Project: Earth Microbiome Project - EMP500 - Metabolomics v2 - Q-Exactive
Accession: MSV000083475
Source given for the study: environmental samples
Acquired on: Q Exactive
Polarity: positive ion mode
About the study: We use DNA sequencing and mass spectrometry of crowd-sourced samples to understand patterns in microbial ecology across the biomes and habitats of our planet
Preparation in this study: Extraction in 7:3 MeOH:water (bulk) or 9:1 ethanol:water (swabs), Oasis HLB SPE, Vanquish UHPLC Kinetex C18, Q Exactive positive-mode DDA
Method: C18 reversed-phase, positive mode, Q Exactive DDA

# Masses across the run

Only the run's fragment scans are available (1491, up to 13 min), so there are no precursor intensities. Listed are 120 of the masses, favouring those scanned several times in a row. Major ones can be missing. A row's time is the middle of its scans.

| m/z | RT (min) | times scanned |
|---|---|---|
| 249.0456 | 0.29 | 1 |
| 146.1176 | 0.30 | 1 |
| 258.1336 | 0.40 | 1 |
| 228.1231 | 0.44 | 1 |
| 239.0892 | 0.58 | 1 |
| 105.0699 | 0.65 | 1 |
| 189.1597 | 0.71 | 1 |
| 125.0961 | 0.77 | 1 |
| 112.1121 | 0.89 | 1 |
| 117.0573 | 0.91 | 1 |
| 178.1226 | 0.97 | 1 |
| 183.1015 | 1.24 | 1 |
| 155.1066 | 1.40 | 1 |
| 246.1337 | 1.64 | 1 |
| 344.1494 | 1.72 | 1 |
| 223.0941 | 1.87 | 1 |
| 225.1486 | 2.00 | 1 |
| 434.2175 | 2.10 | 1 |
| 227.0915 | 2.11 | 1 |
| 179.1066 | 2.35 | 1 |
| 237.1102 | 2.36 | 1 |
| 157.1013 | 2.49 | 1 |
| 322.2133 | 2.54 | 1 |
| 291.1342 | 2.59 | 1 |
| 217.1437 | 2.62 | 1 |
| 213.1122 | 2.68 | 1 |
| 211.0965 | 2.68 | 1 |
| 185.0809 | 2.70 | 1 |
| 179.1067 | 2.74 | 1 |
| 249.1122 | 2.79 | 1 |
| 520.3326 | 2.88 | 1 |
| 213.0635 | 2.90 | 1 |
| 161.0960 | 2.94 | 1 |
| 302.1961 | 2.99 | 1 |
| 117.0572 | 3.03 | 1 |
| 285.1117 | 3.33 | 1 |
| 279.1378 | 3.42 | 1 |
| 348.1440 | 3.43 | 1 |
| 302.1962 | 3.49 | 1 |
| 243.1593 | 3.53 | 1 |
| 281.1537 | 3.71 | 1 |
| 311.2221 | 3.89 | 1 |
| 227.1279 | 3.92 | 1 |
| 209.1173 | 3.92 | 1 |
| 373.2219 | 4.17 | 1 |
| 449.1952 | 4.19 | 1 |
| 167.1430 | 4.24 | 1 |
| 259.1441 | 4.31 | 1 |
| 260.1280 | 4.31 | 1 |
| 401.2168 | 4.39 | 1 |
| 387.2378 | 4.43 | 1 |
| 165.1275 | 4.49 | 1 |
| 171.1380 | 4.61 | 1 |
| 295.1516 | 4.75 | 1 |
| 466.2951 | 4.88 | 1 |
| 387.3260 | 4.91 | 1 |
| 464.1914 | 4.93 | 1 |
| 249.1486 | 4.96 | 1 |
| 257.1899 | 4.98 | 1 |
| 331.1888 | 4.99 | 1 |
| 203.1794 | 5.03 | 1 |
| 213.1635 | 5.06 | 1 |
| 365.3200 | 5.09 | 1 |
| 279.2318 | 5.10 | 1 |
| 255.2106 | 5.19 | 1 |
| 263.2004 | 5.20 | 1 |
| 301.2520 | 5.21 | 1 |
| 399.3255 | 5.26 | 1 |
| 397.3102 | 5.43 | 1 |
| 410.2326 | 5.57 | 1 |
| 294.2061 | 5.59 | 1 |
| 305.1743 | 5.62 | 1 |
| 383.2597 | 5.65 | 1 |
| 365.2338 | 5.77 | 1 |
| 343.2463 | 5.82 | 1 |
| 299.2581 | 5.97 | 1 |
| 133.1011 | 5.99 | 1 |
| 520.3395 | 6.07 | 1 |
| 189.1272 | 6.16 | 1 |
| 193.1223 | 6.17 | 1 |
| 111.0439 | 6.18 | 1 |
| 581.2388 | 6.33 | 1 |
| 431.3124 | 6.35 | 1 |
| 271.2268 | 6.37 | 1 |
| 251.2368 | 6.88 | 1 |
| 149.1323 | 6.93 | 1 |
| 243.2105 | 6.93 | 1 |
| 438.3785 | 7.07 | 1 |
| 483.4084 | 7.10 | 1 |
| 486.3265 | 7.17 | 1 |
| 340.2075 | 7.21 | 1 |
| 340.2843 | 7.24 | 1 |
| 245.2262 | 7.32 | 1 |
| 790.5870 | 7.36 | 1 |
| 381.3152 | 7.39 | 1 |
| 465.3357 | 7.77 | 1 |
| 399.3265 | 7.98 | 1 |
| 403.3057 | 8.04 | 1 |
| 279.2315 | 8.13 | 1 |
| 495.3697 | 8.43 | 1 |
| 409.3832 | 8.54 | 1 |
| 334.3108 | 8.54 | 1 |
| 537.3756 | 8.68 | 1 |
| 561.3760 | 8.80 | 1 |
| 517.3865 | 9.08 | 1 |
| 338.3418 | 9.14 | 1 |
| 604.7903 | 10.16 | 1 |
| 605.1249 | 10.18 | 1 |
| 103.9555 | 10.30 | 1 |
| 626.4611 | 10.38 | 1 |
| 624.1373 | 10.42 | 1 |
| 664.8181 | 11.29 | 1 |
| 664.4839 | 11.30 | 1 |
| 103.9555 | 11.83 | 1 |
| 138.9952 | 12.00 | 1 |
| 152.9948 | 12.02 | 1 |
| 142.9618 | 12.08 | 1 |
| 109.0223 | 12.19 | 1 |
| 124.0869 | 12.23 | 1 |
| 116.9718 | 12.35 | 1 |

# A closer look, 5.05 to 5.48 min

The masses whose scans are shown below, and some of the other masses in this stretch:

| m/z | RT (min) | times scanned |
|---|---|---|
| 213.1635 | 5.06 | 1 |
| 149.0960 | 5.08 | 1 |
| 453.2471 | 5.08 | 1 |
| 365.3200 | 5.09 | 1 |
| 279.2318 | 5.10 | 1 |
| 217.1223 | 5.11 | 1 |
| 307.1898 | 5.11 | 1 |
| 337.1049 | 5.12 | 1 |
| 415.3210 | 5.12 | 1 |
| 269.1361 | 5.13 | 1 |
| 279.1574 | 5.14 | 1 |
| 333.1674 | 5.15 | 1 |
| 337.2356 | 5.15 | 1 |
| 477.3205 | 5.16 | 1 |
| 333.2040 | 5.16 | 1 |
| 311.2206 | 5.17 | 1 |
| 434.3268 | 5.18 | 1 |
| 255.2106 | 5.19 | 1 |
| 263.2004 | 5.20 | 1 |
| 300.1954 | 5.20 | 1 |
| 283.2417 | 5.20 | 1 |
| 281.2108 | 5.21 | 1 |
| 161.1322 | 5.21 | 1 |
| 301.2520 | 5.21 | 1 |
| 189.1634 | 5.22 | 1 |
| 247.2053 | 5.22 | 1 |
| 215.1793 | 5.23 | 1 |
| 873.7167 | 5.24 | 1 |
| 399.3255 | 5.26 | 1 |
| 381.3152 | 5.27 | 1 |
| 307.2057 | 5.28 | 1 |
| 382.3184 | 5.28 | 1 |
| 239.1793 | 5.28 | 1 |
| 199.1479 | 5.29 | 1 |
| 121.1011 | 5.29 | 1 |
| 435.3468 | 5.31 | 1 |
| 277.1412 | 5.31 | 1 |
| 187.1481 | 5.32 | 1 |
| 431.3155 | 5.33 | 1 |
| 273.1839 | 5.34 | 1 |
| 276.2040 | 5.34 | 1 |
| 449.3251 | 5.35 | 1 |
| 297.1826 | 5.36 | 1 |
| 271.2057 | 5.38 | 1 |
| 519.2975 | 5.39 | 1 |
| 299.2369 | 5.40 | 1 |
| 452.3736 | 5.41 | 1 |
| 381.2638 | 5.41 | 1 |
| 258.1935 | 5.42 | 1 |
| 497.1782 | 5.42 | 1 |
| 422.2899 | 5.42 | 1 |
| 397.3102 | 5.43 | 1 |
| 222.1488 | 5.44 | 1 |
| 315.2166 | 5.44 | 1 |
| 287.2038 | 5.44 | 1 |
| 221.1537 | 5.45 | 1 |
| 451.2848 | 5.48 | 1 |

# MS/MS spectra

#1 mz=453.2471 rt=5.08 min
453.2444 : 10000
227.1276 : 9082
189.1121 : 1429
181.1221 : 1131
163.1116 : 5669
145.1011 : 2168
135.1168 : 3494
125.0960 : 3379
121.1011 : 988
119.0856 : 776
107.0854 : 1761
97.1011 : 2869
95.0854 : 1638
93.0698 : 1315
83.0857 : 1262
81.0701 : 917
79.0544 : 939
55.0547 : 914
The ion at 227.1276 would be the monomer if this is a proton-bound dimer. Ranked ion formulas (unconfirmed): C24H37O8+ 0.32. Low-mass fragments fit 163.1116 C11H15O+, 145.1011 C11H13+, 135.1168 C10H15+, 125.0960 C8H13O+, 119.0856 C9H11+, 107.0854 C8H11+, 97.1011 C7H13+, 95.0854 C7H11+, 93.0698 C7H9+, 83.0857 C6H11+, 81.0701 C6H9+, 79.0544 C6H7+, 55.0547 C4H7+.

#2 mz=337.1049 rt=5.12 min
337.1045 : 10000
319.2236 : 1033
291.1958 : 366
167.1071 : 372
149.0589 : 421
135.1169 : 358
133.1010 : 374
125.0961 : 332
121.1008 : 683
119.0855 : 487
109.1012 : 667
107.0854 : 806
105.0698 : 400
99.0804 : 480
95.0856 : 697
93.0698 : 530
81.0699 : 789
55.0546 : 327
C18H18NaO5+; most likely C18H18O5 as [M+Na]+. No structure assigned. This scan alone may not settle the call.
Annotated peaks:
  337.1045: C18H18NaO5+ (precursor)
  167.1071: C10H15O2+
  149.0589: C9H9O2+
  135.1169: C10H15+
  133.1010: C10H13+
  125.0961: C8H13O+
  119.0855: C9H11+
  109.1012: C8H13+
  107.0854: C8H11+
  105.0698: C8H9+
  99.0804: C6H11O+
  95.0856: C7H11+
  93.0698: C7H9+
  81.0699: C6H9+
  55.0546: C4H7+

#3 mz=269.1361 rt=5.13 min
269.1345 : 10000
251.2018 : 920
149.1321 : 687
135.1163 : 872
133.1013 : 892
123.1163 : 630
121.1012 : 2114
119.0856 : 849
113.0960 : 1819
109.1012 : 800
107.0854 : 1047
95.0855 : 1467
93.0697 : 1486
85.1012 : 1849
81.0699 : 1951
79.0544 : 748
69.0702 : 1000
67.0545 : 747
Ion formula probably C12H22NaO5+. This spectrum alone may not be enough to confirm it.
Annotated peaks:
  269.1345: C12H22NaO5+ (precursor)
  149.1321: C11H17+
  135.1163: C10H15+
  133.1013: C10H13+
  123.1163: C9H15+
  119.0856: C9H11+
  113.0960: C7H13O+
  109.1012: C8H13+
  107.0854: C8H11+
  95.0855: C7H11+
  93.0697: C7H9+
  85.1012: C6H13+
  81.0699: C6H9+
  79.0544: C6H7+
  69.0702: C5H9+
  67.0545: C5H7+

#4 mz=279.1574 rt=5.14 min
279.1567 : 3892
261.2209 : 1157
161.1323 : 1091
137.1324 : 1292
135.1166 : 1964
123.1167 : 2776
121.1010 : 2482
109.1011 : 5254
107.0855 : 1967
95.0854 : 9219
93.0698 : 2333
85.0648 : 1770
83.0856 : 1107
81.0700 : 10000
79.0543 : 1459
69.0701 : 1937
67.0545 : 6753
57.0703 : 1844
Ion formula C14H24NaO4+; adduct and structure open. This ion alone may not settle the call.
Annotated peaks:
  279.1567: C14H24NaO4+ (precursor)
  161.1323: C12H17+
  137.1324: C10H17+
  135.1166: C10H15+
  123.1167: C9H15+
  109.1011: C8H13+
  107.0855: C8H11+
  95.0854: C7H11+
  93.0698: C7H9+
  85.0648: C5H9O+
  83.0856: C6H11+
  81.0700: C6H9+
  79.0543: C6H7+
  69.0701: C5H9+
  67.0545: C5H7+
  57.0703: C4H9+

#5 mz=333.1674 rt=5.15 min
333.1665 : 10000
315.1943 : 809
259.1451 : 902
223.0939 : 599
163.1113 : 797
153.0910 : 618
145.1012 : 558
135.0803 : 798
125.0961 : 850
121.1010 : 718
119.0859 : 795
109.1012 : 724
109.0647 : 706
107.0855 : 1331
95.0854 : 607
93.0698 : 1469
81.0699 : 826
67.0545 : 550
Ion formula probably C17H26NaO5+.
Annotated peaks:
  333.1665: C17H26NaO5+ (precursor)
  223.0939: C10H16NaO4+
  163.1113: C11H15O+
  153.0910: C9H13O2+
  145.1012: C11H13+
  135.0803: C9H11O+
  125.0961: C8H13O+
  119.0859: C9H11+
  109.1012: C8H13+
  109.0647: C7H9O+
  107.0855: C8H11+
  95.0854: C7H11+
  93.0698: C7H9+
  81.0699: C6H9+
  67.0545: C5H7+

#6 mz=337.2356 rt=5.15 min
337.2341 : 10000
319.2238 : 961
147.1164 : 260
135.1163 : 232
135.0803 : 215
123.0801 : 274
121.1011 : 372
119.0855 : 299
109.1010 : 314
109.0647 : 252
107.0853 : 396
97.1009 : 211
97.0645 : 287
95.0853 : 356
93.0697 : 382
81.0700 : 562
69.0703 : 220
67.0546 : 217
Ion formula probably C18H34NaO4+. This scan alone may not settle the call.
Annotated peaks:
  337.2341: C18H34NaO4+ (precursor)
  319.2238: C18H32NaO3+ (loss of H2O)
  147.1164: C11H15+
  135.1163: C10H15+
  135.0803: C9H11O+
  123.0801: C8H11O+
  119.0855: C9H11+
  109.1010: C8H13+
  109.0647: C7H9O+
  107.0853: C8H11+
  97.1009: C7H13+
  97.0645: C6H9O+
  95.0853: C7H11+
  93.0697: C7H9+
  81.0700: C6H9+
  69.0703: C5H9+
  67.0546: C5H7+

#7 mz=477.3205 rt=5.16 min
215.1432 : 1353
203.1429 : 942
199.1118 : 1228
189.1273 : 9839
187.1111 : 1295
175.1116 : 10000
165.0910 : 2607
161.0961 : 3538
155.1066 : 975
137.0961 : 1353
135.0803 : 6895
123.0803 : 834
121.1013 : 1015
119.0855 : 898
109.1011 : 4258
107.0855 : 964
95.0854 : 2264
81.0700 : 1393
Ion formula C28H45O6+; adduct and structure open. This ion alone may not settle the call.
Annotated peaks:
  215.1432: C15H19O+
  203.1429: C14H19O+
  199.1118: C14H15O+
  189.1273: C13H17O+
  187.1111: C13H15O+
  175.1116: C12H15O+
  165.0910: C10H13O2+
  161.0961: C11H13O+
  155.1066: C9H15O2+
  137.0961: C9H13O+
  135.0803: C9H11O+
  123.0803: C8H11O+
  119.0855: C9H11+
  109.1011: C8H13+
  107.0855: C8H11+
  95.0854: C7H11+
  81.0700: C6H9+

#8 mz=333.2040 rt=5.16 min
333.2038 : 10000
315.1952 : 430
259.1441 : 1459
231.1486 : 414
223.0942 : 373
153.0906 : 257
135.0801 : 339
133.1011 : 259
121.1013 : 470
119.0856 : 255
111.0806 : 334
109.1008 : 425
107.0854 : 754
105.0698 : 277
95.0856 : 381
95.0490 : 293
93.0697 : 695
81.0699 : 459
Low-mass fragments fit 135.0801 C9H11O+, 133.1011 C10H13+, 119.0856 C9H11+, 111.0806 C7H11O+, 109.1008 C8H13+, 107.0854 C8H11+, 105.0698 C8H9+, 95.0856 C7H11+, 95.0490 C6H7O+, 93.0697 C7H9+, 81.0699 C6H9+.

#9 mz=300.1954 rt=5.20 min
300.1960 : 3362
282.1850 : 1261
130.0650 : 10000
Ion formula C19H26NO2+; adduct and structure open.
Annotated peaks:
  300.1960: C19H26NO2+ (precursor)
  282.1850: C19H24NO+ (loss of H2O)
  130.0650: C9H8N+

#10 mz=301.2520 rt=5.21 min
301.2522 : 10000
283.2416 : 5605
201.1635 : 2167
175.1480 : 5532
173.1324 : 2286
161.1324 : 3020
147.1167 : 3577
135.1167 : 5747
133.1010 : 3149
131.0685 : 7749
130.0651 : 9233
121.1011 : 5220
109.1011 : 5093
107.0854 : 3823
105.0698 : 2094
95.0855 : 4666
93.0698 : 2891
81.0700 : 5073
Ion formula C21H33O+; adduct and structure open.
Annotated peaks:
  301.2522: C21H33O+ (precursor)
  283.2416: C21H31+ (loss of H2O)
  201.1635: C15H21+
  175.1480: C13H19+
  173.1324: C13H17+
  161.1324: C12H17+
  147.1167: C11H15+
  135.1167: C10H15+
  133.1010: C10H13+
  109.1011: C8H13+
  107.0854: C8H11+
  105.0698: C8H9+
  95.0855: C7H11+
  93.0698: C7H9+
  81.0700: C6H9+

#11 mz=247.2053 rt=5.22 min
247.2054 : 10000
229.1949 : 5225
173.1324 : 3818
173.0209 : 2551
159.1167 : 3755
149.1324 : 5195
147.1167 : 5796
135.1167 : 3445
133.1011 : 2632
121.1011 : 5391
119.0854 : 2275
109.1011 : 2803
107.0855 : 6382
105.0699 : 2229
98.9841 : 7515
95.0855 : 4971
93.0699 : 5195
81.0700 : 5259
Ion formula C17H27O+; adduct and structure open.
Annotated peaks:
  247.2054: C17H27O+ (precursor)
  229.1949: C17H25+ (loss of H2O)
  173.1324: C13H17+ (loss of C4H10O)
  159.1167: C12H15+ (loss of C5H12O)
  149.1324: C11H17+ (loss of C6H10O)
  147.1167: C11H15+
  135.1167: C10H15+
  133.1011: C10H13+
  119.0854: C9H11+
  109.1011: C8H13+
  107.0855: C8H11+
  105.0699: C8H9+
  95.0855: C7H11+
  93.0699: C7H9+
  81.0700: C6H9+

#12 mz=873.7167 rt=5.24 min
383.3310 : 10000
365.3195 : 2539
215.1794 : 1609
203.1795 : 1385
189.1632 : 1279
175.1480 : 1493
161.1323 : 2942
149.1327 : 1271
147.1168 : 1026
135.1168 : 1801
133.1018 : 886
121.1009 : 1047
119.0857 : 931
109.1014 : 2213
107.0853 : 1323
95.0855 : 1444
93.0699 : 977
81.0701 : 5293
Ion formula C54H97O8+; adduct and structure open. Class: Steroids and steroid derivatives.
Annotated peaks:
  383.3310: C27H43O+
  365.3195: C27H41+
  215.1794: C16H23+
  203.1795: C15H23+
  189.1632: C14H21+
  175.1480: C13H19+
  161.1323: C12H17+
  149.1327: C11H17+
  147.1168: C11H15+
  135.1168: C10H15+
  133.1018: C10H13+
  119.0857: C9H11+
  109.1014: C8H13+
  107.0853: C8H11+
  95.0855: C7H11+
  93.0699: C7H9+
  81.0701: C6H9+

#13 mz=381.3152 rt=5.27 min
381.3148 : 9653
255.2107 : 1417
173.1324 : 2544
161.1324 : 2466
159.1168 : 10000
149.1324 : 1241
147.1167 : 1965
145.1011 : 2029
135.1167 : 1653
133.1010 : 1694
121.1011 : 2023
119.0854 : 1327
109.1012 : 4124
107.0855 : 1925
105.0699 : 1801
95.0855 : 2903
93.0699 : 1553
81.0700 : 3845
Level 3: related to the [M+H-H2O]+ ion of 7alpha-Hydroxycholesterol, CC(C)CCCC(C)C1CCC2C3C(O)C=C4CC(O)CCC4(C)C3CCC12C, with -H4 (-4.0313 Da). That gives C27H41O+. The formula is firmer than the structure.
Annotated peaks:
  381.3148: C27H41O+ (precursor)
  255.2107: C19H27+
  173.1324: C13H17+
  161.1324: C12H17+
  159.1168: C12H15+
  149.1324: C11H17+
  147.1167: C11H15+
  145.1011: C11H13+
  135.1167: C10H15+
  133.1010: C10H13+
  119.0854: C9H11+
  109.1012: C8H13+
  107.0855: C8H11+
  105.0699: C8H9+
  95.0855: C7H11+
  93.0699: C7H9+
  81.0700: C6H9+

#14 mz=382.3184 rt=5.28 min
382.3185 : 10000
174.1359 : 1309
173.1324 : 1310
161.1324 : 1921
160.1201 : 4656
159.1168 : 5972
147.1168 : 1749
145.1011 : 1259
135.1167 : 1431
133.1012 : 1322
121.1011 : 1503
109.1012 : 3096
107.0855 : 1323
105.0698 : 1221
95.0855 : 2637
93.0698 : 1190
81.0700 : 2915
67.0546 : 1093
Ion formula C27H41O+; adduct and structure open. Class: Steroids and steroid derivatives. The selected precursor is its M+1 isotope peak.

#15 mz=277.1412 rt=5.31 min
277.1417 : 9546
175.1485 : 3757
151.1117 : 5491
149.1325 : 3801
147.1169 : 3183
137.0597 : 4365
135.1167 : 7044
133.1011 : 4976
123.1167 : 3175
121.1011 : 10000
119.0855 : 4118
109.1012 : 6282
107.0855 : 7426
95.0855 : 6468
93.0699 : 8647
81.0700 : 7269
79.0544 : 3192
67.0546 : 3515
C14H22NaO4+; most likely C14H22O4 as [M+Na]+. No structure assigned.
Annotated peaks:
  277.1417: C14H22NaO4+ (precursor)
  175.1485: C13H19+
  151.1117: C10H15O+
  149.1325: C11H17+
  147.1169: C11H15+
  137.0597: C8H9O2+
  135.1167: C10H15+
  133.1011: C10H13+
  123.1167: C9H15+
  119.0855: C9H11+
  109.1012: C8H13+
  107.0855: C8H11+
  95.0855: C7H11+
  93.0699: C7H9+
  81.0700: C6H9+
  79.0544: C6H7+
  67.0546: C5H7+

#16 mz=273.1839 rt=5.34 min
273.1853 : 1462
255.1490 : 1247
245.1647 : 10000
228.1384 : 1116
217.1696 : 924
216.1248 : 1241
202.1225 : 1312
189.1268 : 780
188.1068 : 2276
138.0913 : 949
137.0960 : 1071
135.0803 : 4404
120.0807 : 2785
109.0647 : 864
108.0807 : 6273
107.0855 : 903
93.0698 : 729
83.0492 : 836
Low-mass fragments fit 137.0960 C9H13O+, 135.0803 C9H11O+, 109.0647 C7H9O+, 108.0807 C7H10N+, 107.0855 C8H11+, 93.0698 C7H9+, 83.0492 C5H7O+.

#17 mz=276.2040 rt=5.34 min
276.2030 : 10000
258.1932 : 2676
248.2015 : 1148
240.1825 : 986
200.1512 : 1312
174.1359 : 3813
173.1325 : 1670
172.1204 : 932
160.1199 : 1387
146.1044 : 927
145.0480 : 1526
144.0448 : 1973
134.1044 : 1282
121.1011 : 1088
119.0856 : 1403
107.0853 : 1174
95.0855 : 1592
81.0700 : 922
Ion formula probably C18H27O2+. The selected precursor is its M+1 isotope peak.

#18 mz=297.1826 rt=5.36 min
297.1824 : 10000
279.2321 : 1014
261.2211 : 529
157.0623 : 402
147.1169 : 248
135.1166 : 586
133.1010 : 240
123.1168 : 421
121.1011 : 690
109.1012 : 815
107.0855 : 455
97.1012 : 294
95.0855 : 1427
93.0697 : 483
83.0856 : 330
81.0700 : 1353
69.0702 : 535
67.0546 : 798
Ion formula C18H26NaO2+; adduct and structure open. This ion alone may not settle the call.
Annotated peaks:
  297.1824: C18H26NaO2+ (precursor)
  157.0623: C9H10NaO+
  147.1169: C11H15+
  135.1166: C10H15+
  133.1010: C10H13+
  123.1168: C9H15+
  109.1012: C8H13+
  107.0855: C8H11+
  97.1012: C7H13+
  95.0855: C7H11+
  93.0697: C7H9+
  83.0856: C6H11+
  81.0700: C6H9+
  69.0702: C5H9+
  67.0546: C5H7+

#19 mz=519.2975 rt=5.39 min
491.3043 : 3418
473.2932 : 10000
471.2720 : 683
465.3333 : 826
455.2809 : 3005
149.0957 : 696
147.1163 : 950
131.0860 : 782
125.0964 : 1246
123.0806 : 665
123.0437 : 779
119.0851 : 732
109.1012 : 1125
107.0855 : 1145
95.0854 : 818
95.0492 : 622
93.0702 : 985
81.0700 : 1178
Neutral losses: CH2O2 to 473.2932, CH2O2 + H2O to 455.2809. Low-mass fragments fit 149.0957 C10H13O+, 147.1163 C11H15+, 131.0860 C10H11+, 125.0964 C8H13O+, 123.0806 C8H11O+, 123.0437 C7H7O2+, 119.0851 C9H11+, 109.1012 C8H13+, 107.0855 C8H11+, 95.0854 C7H11+, 95.0492 C6H7O+, 93.0702 C7H9+, 81.0700 C6H9+.

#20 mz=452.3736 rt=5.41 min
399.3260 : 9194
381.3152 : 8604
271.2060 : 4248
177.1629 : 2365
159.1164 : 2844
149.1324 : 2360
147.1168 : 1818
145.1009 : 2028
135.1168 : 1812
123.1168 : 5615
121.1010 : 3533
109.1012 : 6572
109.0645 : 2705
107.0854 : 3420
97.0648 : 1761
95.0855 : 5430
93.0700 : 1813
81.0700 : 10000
C27H50NO4+; most likely C27H46O4 as [M+NH4]+. No structure assigned. Class: Steroids and steroid derivatives.
Annotated peaks:
  399.3260: C27H43O2+ (loss of 2 H2O + NH3)
  381.3152: C27H41O+
  177.1629: C13H21+
  159.1164: C12H15+
  149.1324: C11H17+
  147.1168: C11H15+
  145.1009: C11H13+
  135.1168: C10H15+
  123.1168: C9H15+
  109.1012: C8H13+
  109.0645: C7H9O+
  107.0854: C8H11+
  97.0648: C6H9O+
  95.0855: C7H11+
  93.0700: C7H9+
  81.0700: C6H9+
Ranked candidates for C27H46O4 [M+NH4]+:
  3alpha,7alpha,12alpha-trihydroxy-5beta-cholestan-26-al, CC(C=O)CCCC(C)C1CCC2C3C(O)CC4CC(O)CCC4(C)C3CC(O)C12C (12%)
  5-Cholestene-3beta,7alpha,12alpha,25-tetrol, CC(CCCC(C)(C)O)C1CCC2C3C(O)C=C4CC(O)CCC4(C)C3CC(O)C12C (4%)
  CC(CCC(O)C(C)(C)O)C1CCC2C3C(O)CC4CC(=O)CCC4(C)C3CCC12C (3%)
  none of these (81%)

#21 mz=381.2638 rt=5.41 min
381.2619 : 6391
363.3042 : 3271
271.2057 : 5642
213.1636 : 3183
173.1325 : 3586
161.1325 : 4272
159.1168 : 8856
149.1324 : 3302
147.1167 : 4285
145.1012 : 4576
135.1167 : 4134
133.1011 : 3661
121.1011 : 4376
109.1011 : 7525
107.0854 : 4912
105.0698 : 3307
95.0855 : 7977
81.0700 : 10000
Ion formula probably C22H37O5+. This scan alone may not settle the call.
Annotated peaks:
  381.2619: C22H37O5+ (precursor)
  271.2057: C19H27O+
  173.1325: C13H17+
  161.1325: C12H17+
  159.1168: C12H15+
  149.1324: C11H17+
  147.1167: C11H15+
  145.1012: C11H13+
  135.1167: C10H15+
  133.1011: C10H13+
  109.1011: C8H13+
  107.0854: C8H11+
  105.0698: C8H9+
  95.0855: C7H11+
  81.0700: C6H9+

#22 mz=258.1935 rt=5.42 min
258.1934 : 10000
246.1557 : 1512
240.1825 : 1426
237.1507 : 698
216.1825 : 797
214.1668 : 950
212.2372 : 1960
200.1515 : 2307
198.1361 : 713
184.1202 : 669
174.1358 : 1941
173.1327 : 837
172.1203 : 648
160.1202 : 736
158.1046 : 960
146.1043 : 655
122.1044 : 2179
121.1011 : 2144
Ion formula probably C18H25O+. The selected precursor is its M+1 isotope peak.

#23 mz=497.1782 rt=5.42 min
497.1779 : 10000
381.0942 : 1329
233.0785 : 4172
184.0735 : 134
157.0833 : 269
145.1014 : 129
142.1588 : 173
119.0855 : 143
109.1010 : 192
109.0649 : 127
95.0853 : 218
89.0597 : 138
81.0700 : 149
Ion formula probably C25H30NaO9+.
Annotated peaks:
  497.1779: C25H30NaO9+ (precursor)
  381.0942: C19H18NaO7+
  233.0785: C11H14NaO4+
  157.0833: C6H14NaO3+
  109.1010: C8H13+
  95.0853: C7H11+

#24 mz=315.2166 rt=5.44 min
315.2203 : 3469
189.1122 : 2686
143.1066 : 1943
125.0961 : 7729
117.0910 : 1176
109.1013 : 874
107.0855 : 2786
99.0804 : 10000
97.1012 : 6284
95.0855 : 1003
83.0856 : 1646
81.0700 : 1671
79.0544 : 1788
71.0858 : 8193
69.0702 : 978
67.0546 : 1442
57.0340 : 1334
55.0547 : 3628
Ion formula probably C17H31O5+.
Annotated peaks:
  189.1122: C9H17O4+
  143.1066: C8H15O2+
  125.0961: C8H13O+
  117.0910: C6H13O2+
  109.1013: C8H13+
  107.0855: C8H11+
  99.0804: C6H11O+
  97.1012: C7H13+
  95.0855: C7H11+
  83.0856: C6H11+
  81.0700: C6H9+
  79.0544: C6H7+
  71.0858: C5H11+
  69.0702: C5H9+
  67.0546: C5H7+
  57.0340: C3H5O+
  55.0547: C4H7+

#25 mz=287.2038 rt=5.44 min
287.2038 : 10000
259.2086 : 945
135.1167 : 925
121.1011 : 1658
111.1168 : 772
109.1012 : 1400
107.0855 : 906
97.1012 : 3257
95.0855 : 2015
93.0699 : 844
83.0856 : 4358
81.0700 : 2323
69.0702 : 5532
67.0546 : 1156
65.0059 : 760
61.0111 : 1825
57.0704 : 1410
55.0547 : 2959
Precursor ion composition C16H31O2S+; no structure assigned.
Annotated peaks:
  287.2038: C16H31O2S+ (precursor)
  259.2086: C15H31OS+ (loss of CO)
  135.1167: C10H15+
  111.1168: C8H15+
  109.1012: C8H13+
  107.0855: C8H11+
  97.1012: C7H13+
  95.0855: C7H11+
  93.0699: C7H9+
  83.0856: C6H11+
  81.0700: C6H9+
  69.0702: C5H9+
  67.0546: C5H7+
  65.0059: CH5OS+
  61.0111: C2H5S+
  57.0704: C4H9+
  55.0547: C4H7+

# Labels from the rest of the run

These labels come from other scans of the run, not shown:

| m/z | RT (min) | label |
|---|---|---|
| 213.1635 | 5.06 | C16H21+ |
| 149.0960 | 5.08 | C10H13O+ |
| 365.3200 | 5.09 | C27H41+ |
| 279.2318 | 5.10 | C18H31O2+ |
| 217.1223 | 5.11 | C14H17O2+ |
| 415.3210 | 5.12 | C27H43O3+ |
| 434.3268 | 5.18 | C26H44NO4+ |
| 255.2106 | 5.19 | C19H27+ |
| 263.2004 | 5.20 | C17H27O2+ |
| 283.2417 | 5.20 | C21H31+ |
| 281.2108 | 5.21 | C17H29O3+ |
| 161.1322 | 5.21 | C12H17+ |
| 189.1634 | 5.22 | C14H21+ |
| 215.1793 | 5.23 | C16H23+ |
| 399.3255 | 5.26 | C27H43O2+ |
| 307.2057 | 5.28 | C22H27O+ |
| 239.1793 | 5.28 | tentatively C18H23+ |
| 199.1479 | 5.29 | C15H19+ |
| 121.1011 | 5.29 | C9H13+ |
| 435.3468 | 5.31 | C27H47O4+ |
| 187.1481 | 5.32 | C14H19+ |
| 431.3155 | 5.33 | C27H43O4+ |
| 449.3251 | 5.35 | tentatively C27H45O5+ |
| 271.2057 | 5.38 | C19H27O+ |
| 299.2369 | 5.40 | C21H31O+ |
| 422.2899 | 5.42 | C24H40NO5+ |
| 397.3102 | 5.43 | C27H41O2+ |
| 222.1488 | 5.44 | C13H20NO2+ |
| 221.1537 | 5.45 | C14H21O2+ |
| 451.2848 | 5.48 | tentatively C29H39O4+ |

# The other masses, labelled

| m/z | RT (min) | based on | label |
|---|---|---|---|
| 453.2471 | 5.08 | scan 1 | unlabelled |
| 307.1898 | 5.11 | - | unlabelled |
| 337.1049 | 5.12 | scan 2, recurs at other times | probably C18H18O5 [M+Na]+ (perhaps background, or a peak's tail) |
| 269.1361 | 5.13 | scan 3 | tentatively C12H22NaO5+ |
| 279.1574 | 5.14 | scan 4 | probably C14H24NaO4+ |
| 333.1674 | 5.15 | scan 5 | tentatively C17H26NaO5+ |
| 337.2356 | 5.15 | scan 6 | tentatively C18H34NaO4+ |
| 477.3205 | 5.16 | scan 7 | probably C28H45O6+ |
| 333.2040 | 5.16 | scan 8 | unlabelled |
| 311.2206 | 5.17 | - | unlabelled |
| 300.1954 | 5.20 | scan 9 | C19H26NO2+ |
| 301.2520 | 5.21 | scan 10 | C21H33O+ |
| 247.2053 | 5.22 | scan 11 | C17H27O+ |
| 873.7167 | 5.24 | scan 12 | C54H97O8+ |
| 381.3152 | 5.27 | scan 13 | C27H41O+ |
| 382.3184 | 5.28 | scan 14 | perhaps an isotope peak of C27H41O+ |
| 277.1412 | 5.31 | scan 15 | probably C14H22O4 [M+Na]+ |
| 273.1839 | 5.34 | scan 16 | unlabelled |
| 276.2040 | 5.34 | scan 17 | perhaps an isotope peak of C18H27O2+ |
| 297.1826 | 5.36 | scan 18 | probably C18H26NaO2+ |
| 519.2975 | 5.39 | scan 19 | unlabelled |
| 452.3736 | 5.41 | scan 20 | probably C27H46O4 [M+NH4]+ |
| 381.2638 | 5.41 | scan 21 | tentatively C22H37O5+ |
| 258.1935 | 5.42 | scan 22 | perhaps an isotope peak of C18H25O+ |
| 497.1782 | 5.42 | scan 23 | tentatively C25H30NaO9+ |
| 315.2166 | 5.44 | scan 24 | tentatively C17H31O5+ |
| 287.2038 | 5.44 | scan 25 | C16H31O2S+ |